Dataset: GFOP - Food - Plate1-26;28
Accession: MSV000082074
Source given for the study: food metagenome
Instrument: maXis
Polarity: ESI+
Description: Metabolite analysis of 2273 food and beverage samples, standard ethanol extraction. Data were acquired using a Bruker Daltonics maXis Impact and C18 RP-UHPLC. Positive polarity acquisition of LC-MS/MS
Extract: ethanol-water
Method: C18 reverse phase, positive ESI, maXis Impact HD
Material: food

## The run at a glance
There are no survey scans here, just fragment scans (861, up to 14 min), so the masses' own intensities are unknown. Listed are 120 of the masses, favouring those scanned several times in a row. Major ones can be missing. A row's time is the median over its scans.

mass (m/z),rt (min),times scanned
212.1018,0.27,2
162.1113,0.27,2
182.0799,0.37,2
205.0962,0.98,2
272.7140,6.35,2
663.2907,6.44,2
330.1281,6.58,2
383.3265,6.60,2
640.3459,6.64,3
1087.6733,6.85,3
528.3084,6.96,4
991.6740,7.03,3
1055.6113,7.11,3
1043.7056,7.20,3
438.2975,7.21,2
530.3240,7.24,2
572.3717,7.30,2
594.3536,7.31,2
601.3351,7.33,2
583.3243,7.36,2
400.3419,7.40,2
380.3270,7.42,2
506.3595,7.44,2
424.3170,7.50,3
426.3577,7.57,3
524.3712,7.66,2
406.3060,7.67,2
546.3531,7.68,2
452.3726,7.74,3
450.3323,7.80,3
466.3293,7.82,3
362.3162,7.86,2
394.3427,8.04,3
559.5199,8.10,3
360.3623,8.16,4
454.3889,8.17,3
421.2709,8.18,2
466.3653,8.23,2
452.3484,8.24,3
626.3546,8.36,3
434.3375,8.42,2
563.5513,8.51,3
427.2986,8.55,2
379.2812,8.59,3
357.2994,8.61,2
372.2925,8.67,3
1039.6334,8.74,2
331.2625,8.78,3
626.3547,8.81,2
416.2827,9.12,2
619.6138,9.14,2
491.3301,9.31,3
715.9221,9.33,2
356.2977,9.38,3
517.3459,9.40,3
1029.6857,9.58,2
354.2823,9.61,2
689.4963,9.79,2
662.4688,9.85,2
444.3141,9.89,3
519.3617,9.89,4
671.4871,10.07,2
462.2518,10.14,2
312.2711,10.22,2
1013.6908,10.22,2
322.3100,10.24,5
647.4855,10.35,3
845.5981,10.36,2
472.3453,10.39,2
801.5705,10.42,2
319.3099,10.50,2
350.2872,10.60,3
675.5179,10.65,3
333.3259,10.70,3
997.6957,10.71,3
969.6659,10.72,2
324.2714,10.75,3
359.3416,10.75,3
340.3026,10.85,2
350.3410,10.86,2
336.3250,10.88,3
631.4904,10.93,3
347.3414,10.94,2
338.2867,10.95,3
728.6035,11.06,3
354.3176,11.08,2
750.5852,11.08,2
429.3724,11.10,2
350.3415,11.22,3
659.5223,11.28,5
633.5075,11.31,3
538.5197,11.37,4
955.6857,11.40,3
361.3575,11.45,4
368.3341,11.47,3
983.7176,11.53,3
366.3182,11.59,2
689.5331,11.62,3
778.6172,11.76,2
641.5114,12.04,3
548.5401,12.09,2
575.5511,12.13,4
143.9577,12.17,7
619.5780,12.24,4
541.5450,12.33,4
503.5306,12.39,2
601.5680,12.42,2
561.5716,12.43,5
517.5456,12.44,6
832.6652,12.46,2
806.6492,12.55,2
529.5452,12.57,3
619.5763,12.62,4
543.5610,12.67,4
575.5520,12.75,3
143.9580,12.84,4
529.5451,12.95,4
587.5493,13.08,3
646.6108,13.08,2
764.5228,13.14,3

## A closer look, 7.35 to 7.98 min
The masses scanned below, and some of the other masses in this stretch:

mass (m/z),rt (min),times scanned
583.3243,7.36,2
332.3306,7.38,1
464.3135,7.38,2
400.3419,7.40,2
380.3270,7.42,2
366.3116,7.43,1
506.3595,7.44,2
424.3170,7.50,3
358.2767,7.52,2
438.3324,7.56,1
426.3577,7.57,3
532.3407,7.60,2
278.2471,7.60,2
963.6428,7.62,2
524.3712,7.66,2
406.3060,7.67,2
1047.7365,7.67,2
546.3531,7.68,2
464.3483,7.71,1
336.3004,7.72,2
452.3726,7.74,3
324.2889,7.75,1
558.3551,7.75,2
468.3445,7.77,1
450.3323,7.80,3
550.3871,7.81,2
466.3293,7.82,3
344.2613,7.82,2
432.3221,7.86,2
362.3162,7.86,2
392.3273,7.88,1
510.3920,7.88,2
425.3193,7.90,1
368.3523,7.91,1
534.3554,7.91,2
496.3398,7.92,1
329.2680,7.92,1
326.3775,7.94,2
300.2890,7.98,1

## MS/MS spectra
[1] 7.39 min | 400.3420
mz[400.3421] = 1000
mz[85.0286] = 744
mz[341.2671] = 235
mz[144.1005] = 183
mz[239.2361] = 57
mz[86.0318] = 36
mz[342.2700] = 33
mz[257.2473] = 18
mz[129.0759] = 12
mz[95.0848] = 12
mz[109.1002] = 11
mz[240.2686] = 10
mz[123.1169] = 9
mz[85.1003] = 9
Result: acylcarnitine; CAR 16:0; C23H45NO4; [M+H]+. Branching and the place of the chain on the backbone are not determined.
Peak formulas, by exact mass: 400.3421 = C23H46NO4+ precursor | 341.2671 = C20H37O4+ | 239.2361 = C16H31O+ | 144.1005 = C7H14NO2+ | 85.0286 = C4H5O2+

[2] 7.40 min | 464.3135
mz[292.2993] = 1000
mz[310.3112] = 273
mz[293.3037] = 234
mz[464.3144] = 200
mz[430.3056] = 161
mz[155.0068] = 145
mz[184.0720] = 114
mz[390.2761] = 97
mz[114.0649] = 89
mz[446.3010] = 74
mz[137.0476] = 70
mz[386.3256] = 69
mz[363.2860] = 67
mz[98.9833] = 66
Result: C23H47NO6P+; most likely C23H46NO6P as [M+H]+. No structure assigned. Likely class: Glycerophospholipids.
Structure candidates for C23H46NO6P [M+H]+, most likely first: CCCCCC=CCC=CCCCCCCCCNCCOP(=O)(O)OCC(O)CO (in silico) 0.14 | not listed 0.86
Peak formulas, by exact mass: 464.3144 = C23H47NO6P+ precursor | 446.3010 = C23H45NO5P+ | 390.2761 = C20H41NO4P+ | 363.2860 = C23H39O3+ | 292.2993 = C20H38N+ | 184.0720 = C5H15NO4P+ | 98.9833 = H4O4P+

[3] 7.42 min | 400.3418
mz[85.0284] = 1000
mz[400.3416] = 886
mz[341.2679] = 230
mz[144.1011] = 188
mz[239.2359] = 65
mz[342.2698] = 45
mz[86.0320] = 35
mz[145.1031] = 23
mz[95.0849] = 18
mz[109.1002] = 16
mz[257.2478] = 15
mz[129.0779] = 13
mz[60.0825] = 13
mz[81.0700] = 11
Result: Ion formula C23H46NO4+; adduct and structure open. Likely class: Fatty Acyls.
Peak formulas, by exact mass: 400.3416 = C23H46NO4+ precursor | 341.2679 = C20H37O4+ | 239.2359 = C16H31O+ | 144.1011 = C7H14NO2+ | 85.0284 = C4H5O2+

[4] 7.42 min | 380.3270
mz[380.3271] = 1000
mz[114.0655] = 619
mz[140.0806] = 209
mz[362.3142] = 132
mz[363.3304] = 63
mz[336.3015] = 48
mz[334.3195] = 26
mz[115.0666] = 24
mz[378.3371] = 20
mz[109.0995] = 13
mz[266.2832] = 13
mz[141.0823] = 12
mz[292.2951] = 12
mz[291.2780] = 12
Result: Neutral losses: H2O to 362.3142. Candidate ion formulas, none certain: C22H42N3O2+ 0.73. If right, neutral C22H41N3O2, [M+H]+. Under C22H42N3O2+: fragment formulas: 362.3142 C22H40N3O+, 334.3195 C21H40N3+, 140.0806 C6H10N3O+, 114.0655 C4H8N3O+.

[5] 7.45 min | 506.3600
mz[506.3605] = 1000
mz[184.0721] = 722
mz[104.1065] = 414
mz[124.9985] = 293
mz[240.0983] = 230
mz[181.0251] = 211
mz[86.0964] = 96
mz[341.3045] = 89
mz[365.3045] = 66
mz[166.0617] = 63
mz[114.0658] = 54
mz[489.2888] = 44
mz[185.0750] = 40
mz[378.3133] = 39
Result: [M+H]+ of LPC O-18:2, C26H52NO6P.
Peak formulas, by exact mass: 506.3605 = C26H53NO6P+ precursor | 365.3045 = C23H41O3+ | 341.3045 = C21H41O3+ | 240.0983 = C8H19NO5P+ | 184.0721 = C5H15NO4P+ | 181.0251 = C5H10O5P+ | 166.0617 = C5H13NO3P+ | 124.9985 = C2H6O4P+ | 104.1065 = C5H14NO+ | 86.0964 = C5H12N+

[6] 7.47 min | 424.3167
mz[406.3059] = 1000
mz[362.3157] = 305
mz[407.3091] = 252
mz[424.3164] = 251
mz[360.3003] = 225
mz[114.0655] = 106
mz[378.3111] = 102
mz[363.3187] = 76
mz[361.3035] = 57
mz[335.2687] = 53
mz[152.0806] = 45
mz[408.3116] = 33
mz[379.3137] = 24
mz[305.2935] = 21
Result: C23H42N3O4+; most likely C23H41N3O4 as [M+H]+. No structure assigned.
Peak formulas, by exact mass: 424.3164 = C23H42N3O4+ precursor | 406.3059 = C23H40N3O3+ | 378.3111 = C22H40N3O2+ | 362.3157 = C22H40N3O+ | 360.3003 = C22H38N3O+ | 335.2687 = C20H35N2O2+ | 152.0806 = C7H10N3O+ | 114.0655 = C4H8N3O+

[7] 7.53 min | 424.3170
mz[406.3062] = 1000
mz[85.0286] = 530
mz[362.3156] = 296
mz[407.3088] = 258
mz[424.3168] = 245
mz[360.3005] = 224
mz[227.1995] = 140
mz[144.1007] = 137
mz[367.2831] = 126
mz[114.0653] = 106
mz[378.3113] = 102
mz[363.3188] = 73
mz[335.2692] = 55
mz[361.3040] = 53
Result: C23H42N3O4+; most likely C23H41N3O4 as [M+H]+. No structure assigned.
Peak formulas, by exact mass: 424.3168 = C23H42N3O4+ precursor | 406.3062 = C23H40N3O3+ | 378.3113 = C22H40N3O2+ | 367.2831 = C22H39O4+ | 362.3156 = C22H40N3O+ | 360.3005 = C22H38N3O+ | 227.1995 = C14H27O2+ | 144.1007 = C7H14NO2+ | 114.0653 = C4H8N3O+ | 85.0286 = C4H5O2+

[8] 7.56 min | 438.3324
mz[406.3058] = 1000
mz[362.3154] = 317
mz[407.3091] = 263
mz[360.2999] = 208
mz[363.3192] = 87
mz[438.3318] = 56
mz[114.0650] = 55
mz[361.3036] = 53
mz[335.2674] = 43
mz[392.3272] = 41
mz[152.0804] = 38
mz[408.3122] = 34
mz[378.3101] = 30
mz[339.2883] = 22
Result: C24H44N3O4+; most likely C24H43N3O4 as [M+H]+. No structure assigned. Likely class: Carboxylic acids and derivatives.
Peak formulas, by exact mass: 438.3318 = C24H44N3O4+ precursor | 406.3058 = C23H40N3O3+ | 362.3154 = C22H40N3O+ | 360.2999 = C22H38N3O+ | 335.2674 = C20H35N2O2+ | 114.0650 = C4H8N3O+

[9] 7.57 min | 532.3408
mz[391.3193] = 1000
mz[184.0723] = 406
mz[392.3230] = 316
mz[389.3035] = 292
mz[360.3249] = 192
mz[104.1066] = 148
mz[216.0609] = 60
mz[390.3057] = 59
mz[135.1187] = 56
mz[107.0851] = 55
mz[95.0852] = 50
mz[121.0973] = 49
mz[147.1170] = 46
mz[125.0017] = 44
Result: Ion formula C27H51NO7P+; adduct and structure open. Likely class: Glycerophospholipids.
Peak formulas, by exact mass: 391.3193 = C25H43O3+ | 389.3035 = C25H41O3+ | 360.3249 = C24H42NO+ | 216.0609 = C5H15NO6P+ | 184.0723 = C5H15NO4P+ | 107.0851 = C8H11+ | 104.1066 = C5H14NO+ | 95.0852 = C7H11+

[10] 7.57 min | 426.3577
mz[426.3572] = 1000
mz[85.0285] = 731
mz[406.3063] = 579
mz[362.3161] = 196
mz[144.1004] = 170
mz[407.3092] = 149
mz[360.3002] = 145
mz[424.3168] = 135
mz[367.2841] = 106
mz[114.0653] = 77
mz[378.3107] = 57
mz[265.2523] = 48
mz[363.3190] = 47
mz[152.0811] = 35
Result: [M+H]+ of CAR 18:1, C25H47NO4 (rule-based lipid annotation). The chain is known only by its carbons and double bonds.
Peak formulas, by exact mass: 426.3572 = C25H48NO4+ precursor | 362.3161 = C24H42O2+• | 360.3002 = C24H40O2+• | 265.2523 = C18H33O+ | 144.1004 = C7H14NO2+ | 85.0285 = C4H5O2+

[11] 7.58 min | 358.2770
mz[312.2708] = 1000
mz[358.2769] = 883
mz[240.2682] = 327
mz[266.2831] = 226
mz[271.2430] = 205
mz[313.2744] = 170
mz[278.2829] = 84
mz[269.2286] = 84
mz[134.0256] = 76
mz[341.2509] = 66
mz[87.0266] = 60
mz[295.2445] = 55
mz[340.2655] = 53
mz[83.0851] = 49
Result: C20H40NO2S+; most likely C20H39NO2S as [M+H]+. No structure assigned. Likely class: Carboxylic acids and derivatives.
Structure candidates for C20H39NO2S [M+H]+, most likely first: CCCCCCCCCCCCCCCC1NC(C(=O)O)CCS1 (in silico) 0.18 | not listed 0.82
Peak formulas, by exact mass: 358.2769 = C20H40NO2S+ precursor | 340.2655 = C20H38NOS+ | 312.2708 = C19H38NS+ | 295.2445 = C19H35S+ | 278.2829 = C19H36N+ | 271.2430 = C17H35S+ | 269.2286 = C17H33S+ | 266.2831 = C18H36N+ | 240.2682 = C16H34N+ | 134.0256 = C4H8NO2S+ | 87.0266 = C4H7S+ | 83.0851 = C6H11+

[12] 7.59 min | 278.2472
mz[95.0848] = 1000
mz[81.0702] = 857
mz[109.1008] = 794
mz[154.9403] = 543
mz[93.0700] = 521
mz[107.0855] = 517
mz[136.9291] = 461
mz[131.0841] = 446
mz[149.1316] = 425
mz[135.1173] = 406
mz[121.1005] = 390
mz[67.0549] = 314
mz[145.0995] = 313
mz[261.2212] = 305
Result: Ion formula C18H32NO+; adduct and structure open.
Peak formulas, by exact mass: 261.2212 = C18H29O+ | 149.1316 = C11H17+ | 145.0995 = C11H13+ | 131.0841 = C10H11+ | 121.1005 = C9H13+ | 109.1008 = C8H13+ | 107.0855 = C8H11+ | 95.0848 = C7H11+ | 93.0700 = C7H9+ | 81.0702 = C6H9+

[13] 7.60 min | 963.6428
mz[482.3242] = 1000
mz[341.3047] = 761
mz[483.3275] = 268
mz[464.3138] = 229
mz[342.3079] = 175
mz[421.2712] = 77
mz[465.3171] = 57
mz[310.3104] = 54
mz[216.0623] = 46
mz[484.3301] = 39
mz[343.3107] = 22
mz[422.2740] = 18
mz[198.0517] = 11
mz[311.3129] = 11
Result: Ion formula C46H97N2O14P2+; adduct and structure open. Likely class: Glycerophospholipids.
Peak formulas, by exact mass: 482.3242 = C30H44NO4+ | 464.3138 = C30H42NO3+ | 216.0623 = C5H15NO6P+

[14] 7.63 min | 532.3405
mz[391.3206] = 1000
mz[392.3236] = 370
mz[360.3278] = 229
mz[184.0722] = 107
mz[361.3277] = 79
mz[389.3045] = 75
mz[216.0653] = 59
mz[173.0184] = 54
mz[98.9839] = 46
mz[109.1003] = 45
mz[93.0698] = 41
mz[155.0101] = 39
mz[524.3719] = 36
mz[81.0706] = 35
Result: Ion formula C27H51NO7P+; adduct and structure open. Likely class: Glycerophospholipids.
Peak formulas, by exact mass: 389.3045 = C25H41O3+ | 361.3277 = C21H45O4+ | 216.0653 = C12H10NO3+ | 184.0722 = C5H15NO4P+ | 109.1003 = C8H13+ | 98.9839 = H4O4P+ | 93.0698 = C7H9+

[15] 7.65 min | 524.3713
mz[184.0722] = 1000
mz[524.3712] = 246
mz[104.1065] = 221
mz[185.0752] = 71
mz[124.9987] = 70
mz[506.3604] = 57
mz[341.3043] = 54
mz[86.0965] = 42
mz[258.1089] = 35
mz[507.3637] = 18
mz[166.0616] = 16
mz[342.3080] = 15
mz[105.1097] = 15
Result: LPC 18:0, C26H54NO7P, [M+H]+; lysophosphatidylcholine by its class-specific fragments.
Peak formulas, by exact mass: 524.3712 = C26H55NO7P+ precursor | 341.3043 = C21H41O3+ | 184.0722 = C5H15NO4P+ | 124.9987 = C2H6O4P+ | 104.1065 = C5H14NO+ | 86.0965 = C5H12N+

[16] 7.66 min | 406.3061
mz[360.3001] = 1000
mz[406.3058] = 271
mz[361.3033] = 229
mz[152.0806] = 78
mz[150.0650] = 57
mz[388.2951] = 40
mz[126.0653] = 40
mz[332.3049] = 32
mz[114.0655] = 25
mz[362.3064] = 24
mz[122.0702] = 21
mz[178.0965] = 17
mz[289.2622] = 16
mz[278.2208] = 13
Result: C23H40N3O3+; most likely C23H39N3O3 as [M+H]+. No structure assigned.
Peak formulas, by exact mass: 406.3058 = C23H40N3O3+ precursor | 388.2951 = C23H38N3O2+ | 360.3001 = C22H38N3O+ | 152.0806 = C7H10N3O+ | 150.0650 = C7H8N3O+

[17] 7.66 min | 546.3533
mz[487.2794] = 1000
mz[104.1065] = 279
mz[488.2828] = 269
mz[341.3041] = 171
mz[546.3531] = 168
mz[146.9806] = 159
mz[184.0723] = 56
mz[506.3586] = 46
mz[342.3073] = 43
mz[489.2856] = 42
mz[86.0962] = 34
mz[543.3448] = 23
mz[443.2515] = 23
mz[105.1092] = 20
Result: Appears at about the same time as scan 15, and the two masses fit one molecule, C26H54NO7P, as [M+H]+ there and [M+Na]+ here. [M+Na]+ of LPC 18:0, C26H54NO7P; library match, given at the level the spectrum supports. Compound class: lysophosphatidylcholine.
Peak formulas, by exact mass: 341.3041 = C21H41O3+ | 146.9806 = C2H5NaO4P+ | 104.1065 = C5H14NO+ | 86.0962 = C5H12N+

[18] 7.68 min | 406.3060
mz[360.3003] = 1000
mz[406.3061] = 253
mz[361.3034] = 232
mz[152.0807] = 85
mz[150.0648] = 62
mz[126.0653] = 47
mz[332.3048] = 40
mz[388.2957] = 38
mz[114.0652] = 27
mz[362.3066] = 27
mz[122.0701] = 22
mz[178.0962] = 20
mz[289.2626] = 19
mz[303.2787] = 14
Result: Ion formula C23H40N3O3+; adduct and structure open.
Peak formulas, by exact mass: 406.3061 = C23H40N3O3+ precursor | 360.3003 = C22H38N3O+ | 152.0807 = C7H10N3O+ | 150.0648 = C7H8N3O+ | 126.0653 = C5H8N3O+

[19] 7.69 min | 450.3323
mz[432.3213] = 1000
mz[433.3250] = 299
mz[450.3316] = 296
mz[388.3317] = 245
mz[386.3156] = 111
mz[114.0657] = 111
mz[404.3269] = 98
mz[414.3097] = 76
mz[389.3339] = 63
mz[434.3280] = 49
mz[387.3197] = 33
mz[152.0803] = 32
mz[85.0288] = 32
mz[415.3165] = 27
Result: C25H44N3O4+; most likely C25H43N3O4 as [M+H]+. No structure assigned.
Peak formulas, by exact mass: 450.3316 = C25H44N3O4+ precursor | 432.3213 = C25H42N3O3+ | 414.3097 = C25H40N3O2+ | 404.3269 = C24H42N3O2+ | 388.3317 = C24H42N3O+ | 386.3156 = C24H40N3O+ | 114.0657 = C4H8N3O+

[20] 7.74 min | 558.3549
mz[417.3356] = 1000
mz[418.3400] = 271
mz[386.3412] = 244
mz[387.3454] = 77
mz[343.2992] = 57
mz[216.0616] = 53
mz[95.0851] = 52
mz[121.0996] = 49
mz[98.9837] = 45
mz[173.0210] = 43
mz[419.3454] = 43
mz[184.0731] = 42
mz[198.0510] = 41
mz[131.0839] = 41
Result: Lipid: LPE 24:4 (C29H52NO7P, [M+H]+). The chain is known only by its carbons and double bonds.
Peak formulas, by exact mass: 417.3356 = C27H45O3+ | 386.3412 = C26H44NO+ | 343.2992 = C24H39O+ | 216.0616 = C5H15NO6P+ | 198.0510 = C5H13NO5P+ | 131.0839 = C10H11+ | 121.0996 = C9H13+ | 98.9837 = H4O4P+ | 95.0851 = C7H11+

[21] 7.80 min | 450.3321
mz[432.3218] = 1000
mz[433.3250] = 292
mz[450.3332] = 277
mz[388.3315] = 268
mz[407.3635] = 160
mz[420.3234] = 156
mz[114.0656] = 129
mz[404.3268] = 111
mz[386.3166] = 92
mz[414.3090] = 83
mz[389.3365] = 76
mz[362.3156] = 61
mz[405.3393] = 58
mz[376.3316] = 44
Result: C25H44N3O4+; most likely C25H43N3O4 as [M+H]+. No structure assigned.
Peak formulas, by exact mass: 450.3332 = C25H44N3O4+ precursor | 432.3218 = C25H42N3O3+ | 414.3090 = C25H40N3O2+ | 404.3268 = C24H42N3O2+ | 388.3315 = C24H42N3O+ | 362.3156 = C22H40N3O+ | 114.0656 = C4H8N3O+

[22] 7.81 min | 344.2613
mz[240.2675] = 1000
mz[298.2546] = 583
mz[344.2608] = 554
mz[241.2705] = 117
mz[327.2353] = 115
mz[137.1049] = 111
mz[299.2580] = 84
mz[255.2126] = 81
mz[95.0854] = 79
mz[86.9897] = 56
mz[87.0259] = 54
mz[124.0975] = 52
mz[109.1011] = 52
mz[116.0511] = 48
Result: Ion formula C19H38NO2S+; adduct and structure open. Likely class: Carboxylic acids and derivatives.
Peak formulas, by exact mass: 344.2608 = C19H38NO2S+ precursor | 298.2546 = C18H36NS+ | 255.2126 = C16H31S+ | 240.2675 = C16H34N+ | 109.1011 = C8H13+ | 95.0854 = C7H11+ | 87.0259 = C4H7S+ | 86.9897 = C3H3OS+

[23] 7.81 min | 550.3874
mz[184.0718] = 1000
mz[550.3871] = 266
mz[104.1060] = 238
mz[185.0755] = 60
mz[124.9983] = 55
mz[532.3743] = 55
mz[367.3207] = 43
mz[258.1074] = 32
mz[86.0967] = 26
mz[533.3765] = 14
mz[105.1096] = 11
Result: LPC 20:1, C28H56NO7P, [M+H]+; lysophosphatidylcholine by its class-specific fragments.
Peak formulas, by exact mass: 550.3871 = C28H57NO7P+ precursor | 532.3743 = C28H55NO6P+ | 184.0718 = C5H15NO4P+ | 124.9983 = C2H6O4P+ | 104.1060 = C5H14NO+

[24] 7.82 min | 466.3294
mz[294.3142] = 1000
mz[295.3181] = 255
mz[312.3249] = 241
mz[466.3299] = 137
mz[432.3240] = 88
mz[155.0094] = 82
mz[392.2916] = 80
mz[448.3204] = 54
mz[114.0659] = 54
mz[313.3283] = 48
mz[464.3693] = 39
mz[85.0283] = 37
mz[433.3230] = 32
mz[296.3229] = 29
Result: C23H49NO6P+; most likely C23H48NO6P as [M+H]+. No structure assigned. Likely class: Glycerophospholipids.
Structure candidates for C23H48NO6P [M+H]+, most likely first: CCCCCCCCC=CCCCCCCCCNCCOP(=O)(O)OCC(O)CO (in silico) 0.09 | not listed 0.91
Peak formulas, by exact mass: 466.3299 = C23H49NO6P+ precursor | 392.2916 = C20H43NO4P+ | 312.3249 = C20H42NO+ | 294.3142 = C20H40N+ | 155.0094 = C3H8O5P+

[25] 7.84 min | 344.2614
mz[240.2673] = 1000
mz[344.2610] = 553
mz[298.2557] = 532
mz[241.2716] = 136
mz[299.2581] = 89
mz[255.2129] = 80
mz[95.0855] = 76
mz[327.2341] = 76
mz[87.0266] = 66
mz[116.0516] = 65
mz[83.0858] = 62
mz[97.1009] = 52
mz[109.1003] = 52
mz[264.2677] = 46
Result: C19H38NO2S+; most likely C19H37NO2S as [M+H]+. No structure assigned. Likely class: Carboxylic acids and derivatives.
Structure candidates for C19H37NO2S [M+H]+, most likely first: CCCCCCCCCCCCCCCC1NC(C(=O)O)CS1 (in silico) 0.21 | not listed 0.79
Peak formulas, by exact mass: 344.2610 = C19H38NO2S+ precursor | 327.2341 = C19H35O2S+ | 298.2557 = C18H36NS+ | 264.2677 = C18H34N+ | 255.2129 = C16H31S+ | 240.2673 = C16H34N+ | 116.0516 = C5H10NS+ | 109.1003 = C8H13+ | 97.1009 = C7H13+ | 95.0855 = C7H11+ | 87.0266 = C4H7S+ | 83.0858 = C6H11+

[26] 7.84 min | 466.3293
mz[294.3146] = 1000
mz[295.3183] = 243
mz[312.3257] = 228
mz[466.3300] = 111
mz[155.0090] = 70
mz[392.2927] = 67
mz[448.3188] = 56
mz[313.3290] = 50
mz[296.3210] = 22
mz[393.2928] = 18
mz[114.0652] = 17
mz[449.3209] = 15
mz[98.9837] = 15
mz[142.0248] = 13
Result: C23H49NO6P+; most likely C23H48NO6P as [M+H]+. No structure assigned. Likely class: Glycerophospholipids.
Structure candidates for C23H48NO6P [M+H]+, most likely first: CCCCCCCCC=CCCCCCCCCNCCOP(=O)(O)OCC(O)CO (in silico) 0.09 | not listed 0.91
Peak formulas, by exact mass: 466.3300 = C23H49NO6P+ precursor | 312.3257 = C20H42NO+ | 294.3146 = C20H40N+ | 155.0090 = C3H8O5P+

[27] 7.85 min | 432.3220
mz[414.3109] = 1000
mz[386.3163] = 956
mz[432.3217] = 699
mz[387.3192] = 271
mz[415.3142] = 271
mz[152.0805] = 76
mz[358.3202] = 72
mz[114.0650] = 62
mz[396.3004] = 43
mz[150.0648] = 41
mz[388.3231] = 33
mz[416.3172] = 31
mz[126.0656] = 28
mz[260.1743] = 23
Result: Elutes with scan 19, and the two masses fit one molecule, C25H43N3O4, as [M+H]+ there and [M+H-H2O]+ here. That would make the ion C25H42N3O3+.
Peak formulas, by exact mass: 432.3217 = C25H42N3O3+ precursor | 414.3109 = C25H40N3O2+ | 396.3004 = C25H38N3O+ | 386.3163 = C24H40N3O+ | 358.3202 = C23H40N3+ | 152.0805 = C7H10N3O+ | 150.0648 = C7H8N3O+ | 114.0650 = C4H8N3O+

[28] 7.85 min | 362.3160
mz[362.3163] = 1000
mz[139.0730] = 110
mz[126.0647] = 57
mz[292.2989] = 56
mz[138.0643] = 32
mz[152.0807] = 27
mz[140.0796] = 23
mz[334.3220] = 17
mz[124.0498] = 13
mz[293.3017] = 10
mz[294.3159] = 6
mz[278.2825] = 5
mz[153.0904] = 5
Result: Candidate ion formulas, none certain: C22H40N3O+ 0.78. If right, neutral C22H39N3O, [M+H]+. Under C22H40N3O+: fragment formulas: 292.2989 C20H38N+, 278.2825 C19H36N+, 152.0807 C7H10N3O+, 126.0647 C5H8N3O+, 124.0498 C5H6N3O+.

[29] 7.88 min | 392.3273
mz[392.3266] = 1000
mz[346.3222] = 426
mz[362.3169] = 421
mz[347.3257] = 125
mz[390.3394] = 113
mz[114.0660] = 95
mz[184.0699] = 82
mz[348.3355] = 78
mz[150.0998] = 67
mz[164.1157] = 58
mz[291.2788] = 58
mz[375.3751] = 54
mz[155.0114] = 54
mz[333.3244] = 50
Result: Neutral losses: CO2 to 348.3355.

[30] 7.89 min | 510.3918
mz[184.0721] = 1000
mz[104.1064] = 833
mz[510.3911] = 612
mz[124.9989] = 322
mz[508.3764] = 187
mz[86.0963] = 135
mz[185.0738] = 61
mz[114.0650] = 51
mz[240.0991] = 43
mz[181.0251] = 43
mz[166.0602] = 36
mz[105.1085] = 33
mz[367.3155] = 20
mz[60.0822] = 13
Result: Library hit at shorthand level: LPC O-18:0 | C26H56NO6P | [M+H]+. Branching and the place of the chain on the backbone are not determined. Compound class: ether lysophosphatidylcholine.
Peak formulas, by exact mass: 510.3911 = C26H57NO6P+ precursor | 184.0721 = C5H15NO4P+ | 124.9989 = C2H6O4P+ | 104.1064 = C5H14NO+ | 86.0963 = C5H12N+

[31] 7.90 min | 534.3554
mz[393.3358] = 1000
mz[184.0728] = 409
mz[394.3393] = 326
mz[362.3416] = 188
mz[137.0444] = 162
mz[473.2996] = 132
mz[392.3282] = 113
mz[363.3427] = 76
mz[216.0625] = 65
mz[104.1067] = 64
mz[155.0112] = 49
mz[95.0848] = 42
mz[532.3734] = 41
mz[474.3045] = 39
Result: Ion formula C27H53NO7P+; adduct and structure open. Likely class: Glycerophospholipids.
Peak formulas, by exact mass: 473.2996 = C25H46O6P+ | 393.3358 = C25H45O3+ | 392.3282 = C21H47NO3P+ | 362.3416 = C24H44NO+ | 216.0625 = C5H15NO6P+ | 184.0728 = C5H15NO4P+ | 104.1067 = C5H14NO+ | 95.0848 = C7H11+

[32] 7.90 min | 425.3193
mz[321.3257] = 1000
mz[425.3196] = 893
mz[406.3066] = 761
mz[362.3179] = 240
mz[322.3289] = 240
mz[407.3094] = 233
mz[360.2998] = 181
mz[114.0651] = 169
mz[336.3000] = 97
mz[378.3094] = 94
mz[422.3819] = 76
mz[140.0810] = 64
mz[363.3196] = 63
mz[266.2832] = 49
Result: Small ions: 140.0810 C6H10N3O+, 114.0651 C4H8N3O+.

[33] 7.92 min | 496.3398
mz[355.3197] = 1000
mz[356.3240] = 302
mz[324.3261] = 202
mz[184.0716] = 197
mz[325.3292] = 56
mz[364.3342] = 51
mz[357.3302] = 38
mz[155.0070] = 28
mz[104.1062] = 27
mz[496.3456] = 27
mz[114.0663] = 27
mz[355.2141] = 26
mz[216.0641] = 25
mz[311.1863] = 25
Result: Ion formula C24H51NO7P+; adduct and structure open. Likely class: Glycerophospholipids.
Peak formulas, by exact mass: 355.3197 = C22H43O3+ | 184.0716 = C5H15NO4P+

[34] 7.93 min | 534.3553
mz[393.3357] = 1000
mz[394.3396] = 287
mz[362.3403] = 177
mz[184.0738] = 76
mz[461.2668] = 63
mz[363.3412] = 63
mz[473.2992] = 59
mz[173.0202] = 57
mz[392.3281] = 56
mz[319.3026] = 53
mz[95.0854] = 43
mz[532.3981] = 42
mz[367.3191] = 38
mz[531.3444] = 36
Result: Ion formula C27H53NO7P+; adduct and structure open. Likely class: Glycerophospholipids.
Peak formulas, by exact mass: 473.2992 = C25H46O6P+ | 393.3357 = C25H45O3+ | 392.3281 = C21H47NO3P+ | 362.3403 = C24H44NO+ | 173.0202 = C3H10O6P+ | 95.0854 = C7H11+

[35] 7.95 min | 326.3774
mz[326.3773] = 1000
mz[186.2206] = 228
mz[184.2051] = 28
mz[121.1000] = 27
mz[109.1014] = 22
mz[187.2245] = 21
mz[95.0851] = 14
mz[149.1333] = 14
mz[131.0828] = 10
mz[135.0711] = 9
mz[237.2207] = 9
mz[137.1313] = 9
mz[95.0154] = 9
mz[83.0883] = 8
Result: [M]+ of C22H48N: Didecyl-dimethylammonium, CCCCCCCCCC[N+](C)(C)CCCCCCCCCC, or an isomer much like it. Likely class: Organonitrogen compounds.
Peak formulas, by exact mass: 326.3773 = C22H48N+ precursor | 186.2206 = C12H28N+ | 184.2051 = C12H26N+

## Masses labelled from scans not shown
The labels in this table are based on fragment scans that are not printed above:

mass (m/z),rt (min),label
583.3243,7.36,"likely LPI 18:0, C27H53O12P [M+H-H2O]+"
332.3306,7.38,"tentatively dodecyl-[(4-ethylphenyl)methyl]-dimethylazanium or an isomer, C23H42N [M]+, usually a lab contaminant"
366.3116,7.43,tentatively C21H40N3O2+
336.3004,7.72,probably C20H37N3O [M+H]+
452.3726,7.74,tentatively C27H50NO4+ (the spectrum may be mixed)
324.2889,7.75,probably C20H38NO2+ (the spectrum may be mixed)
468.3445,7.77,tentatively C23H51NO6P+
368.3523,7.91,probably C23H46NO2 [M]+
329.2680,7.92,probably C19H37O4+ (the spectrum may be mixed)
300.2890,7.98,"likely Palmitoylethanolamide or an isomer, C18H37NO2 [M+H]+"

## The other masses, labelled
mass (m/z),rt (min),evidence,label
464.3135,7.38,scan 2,probably C23H46NO6P [M+H]+
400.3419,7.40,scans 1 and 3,"CAR 16:0, C23H45NO4 [M+H]+"
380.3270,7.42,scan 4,unknown
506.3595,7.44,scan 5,"LPC O-18:2, C26H52NO6P [M+H]+"
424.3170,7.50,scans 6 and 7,probably C23H41N3O4 [M+H]+
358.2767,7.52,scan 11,probably C20H39NO2S [M+H]+
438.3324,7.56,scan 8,probably C24H43N3O4 [M+H]+
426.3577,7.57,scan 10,"CAR 18:1, C25H47NO4 [M+H]+"
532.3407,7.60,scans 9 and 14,C27H51NO7P+
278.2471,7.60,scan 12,C18H32NO+
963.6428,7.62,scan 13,C46H97N2O14P2+
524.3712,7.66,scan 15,"LPC 18:0, C26H54NO7P [M+H]+"
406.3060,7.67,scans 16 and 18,probably C23H39N3O3 [M+H]+
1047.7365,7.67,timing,probably [2M+H]+ of the molecule that gives 524.3712 (LPC 18:0)
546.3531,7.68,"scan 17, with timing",probably [M+Na]+ of the molecule that gives 524.3712 (LPC 18:0)
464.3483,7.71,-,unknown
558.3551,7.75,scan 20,"LPE 24:4, C29H52NO7P [M+H]+"
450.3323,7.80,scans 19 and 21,probably C25H43N3O4 [M+H]+
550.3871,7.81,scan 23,"LPC 20:1, C28H56NO7P [M+H]+"
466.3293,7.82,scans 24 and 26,probably C23H48NO6P [M+H]+
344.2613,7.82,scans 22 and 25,probably C19H37NO2S [M+H]+
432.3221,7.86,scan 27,tentatively C25H42N3O3+
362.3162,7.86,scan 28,unknown
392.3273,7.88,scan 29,unknown
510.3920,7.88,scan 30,"putatively LPC O-18:0, C26H56NO6P [M+H]+"
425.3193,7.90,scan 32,unknown
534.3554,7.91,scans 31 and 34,C27H53NO7P+
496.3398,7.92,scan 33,C24H51NO7P+
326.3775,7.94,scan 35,"Didecyl-dimethylammonium or an isomer, C22H48N [M]+, usually a lab contaminant"

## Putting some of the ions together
- At 7.66 min, 3 masses probably come from one molecule, LPC 18:0 (C26H54NO7P): 524.3712 [M+H]+, 546.3531 [M+Na]+ and 1047.7365 [2M+H]+.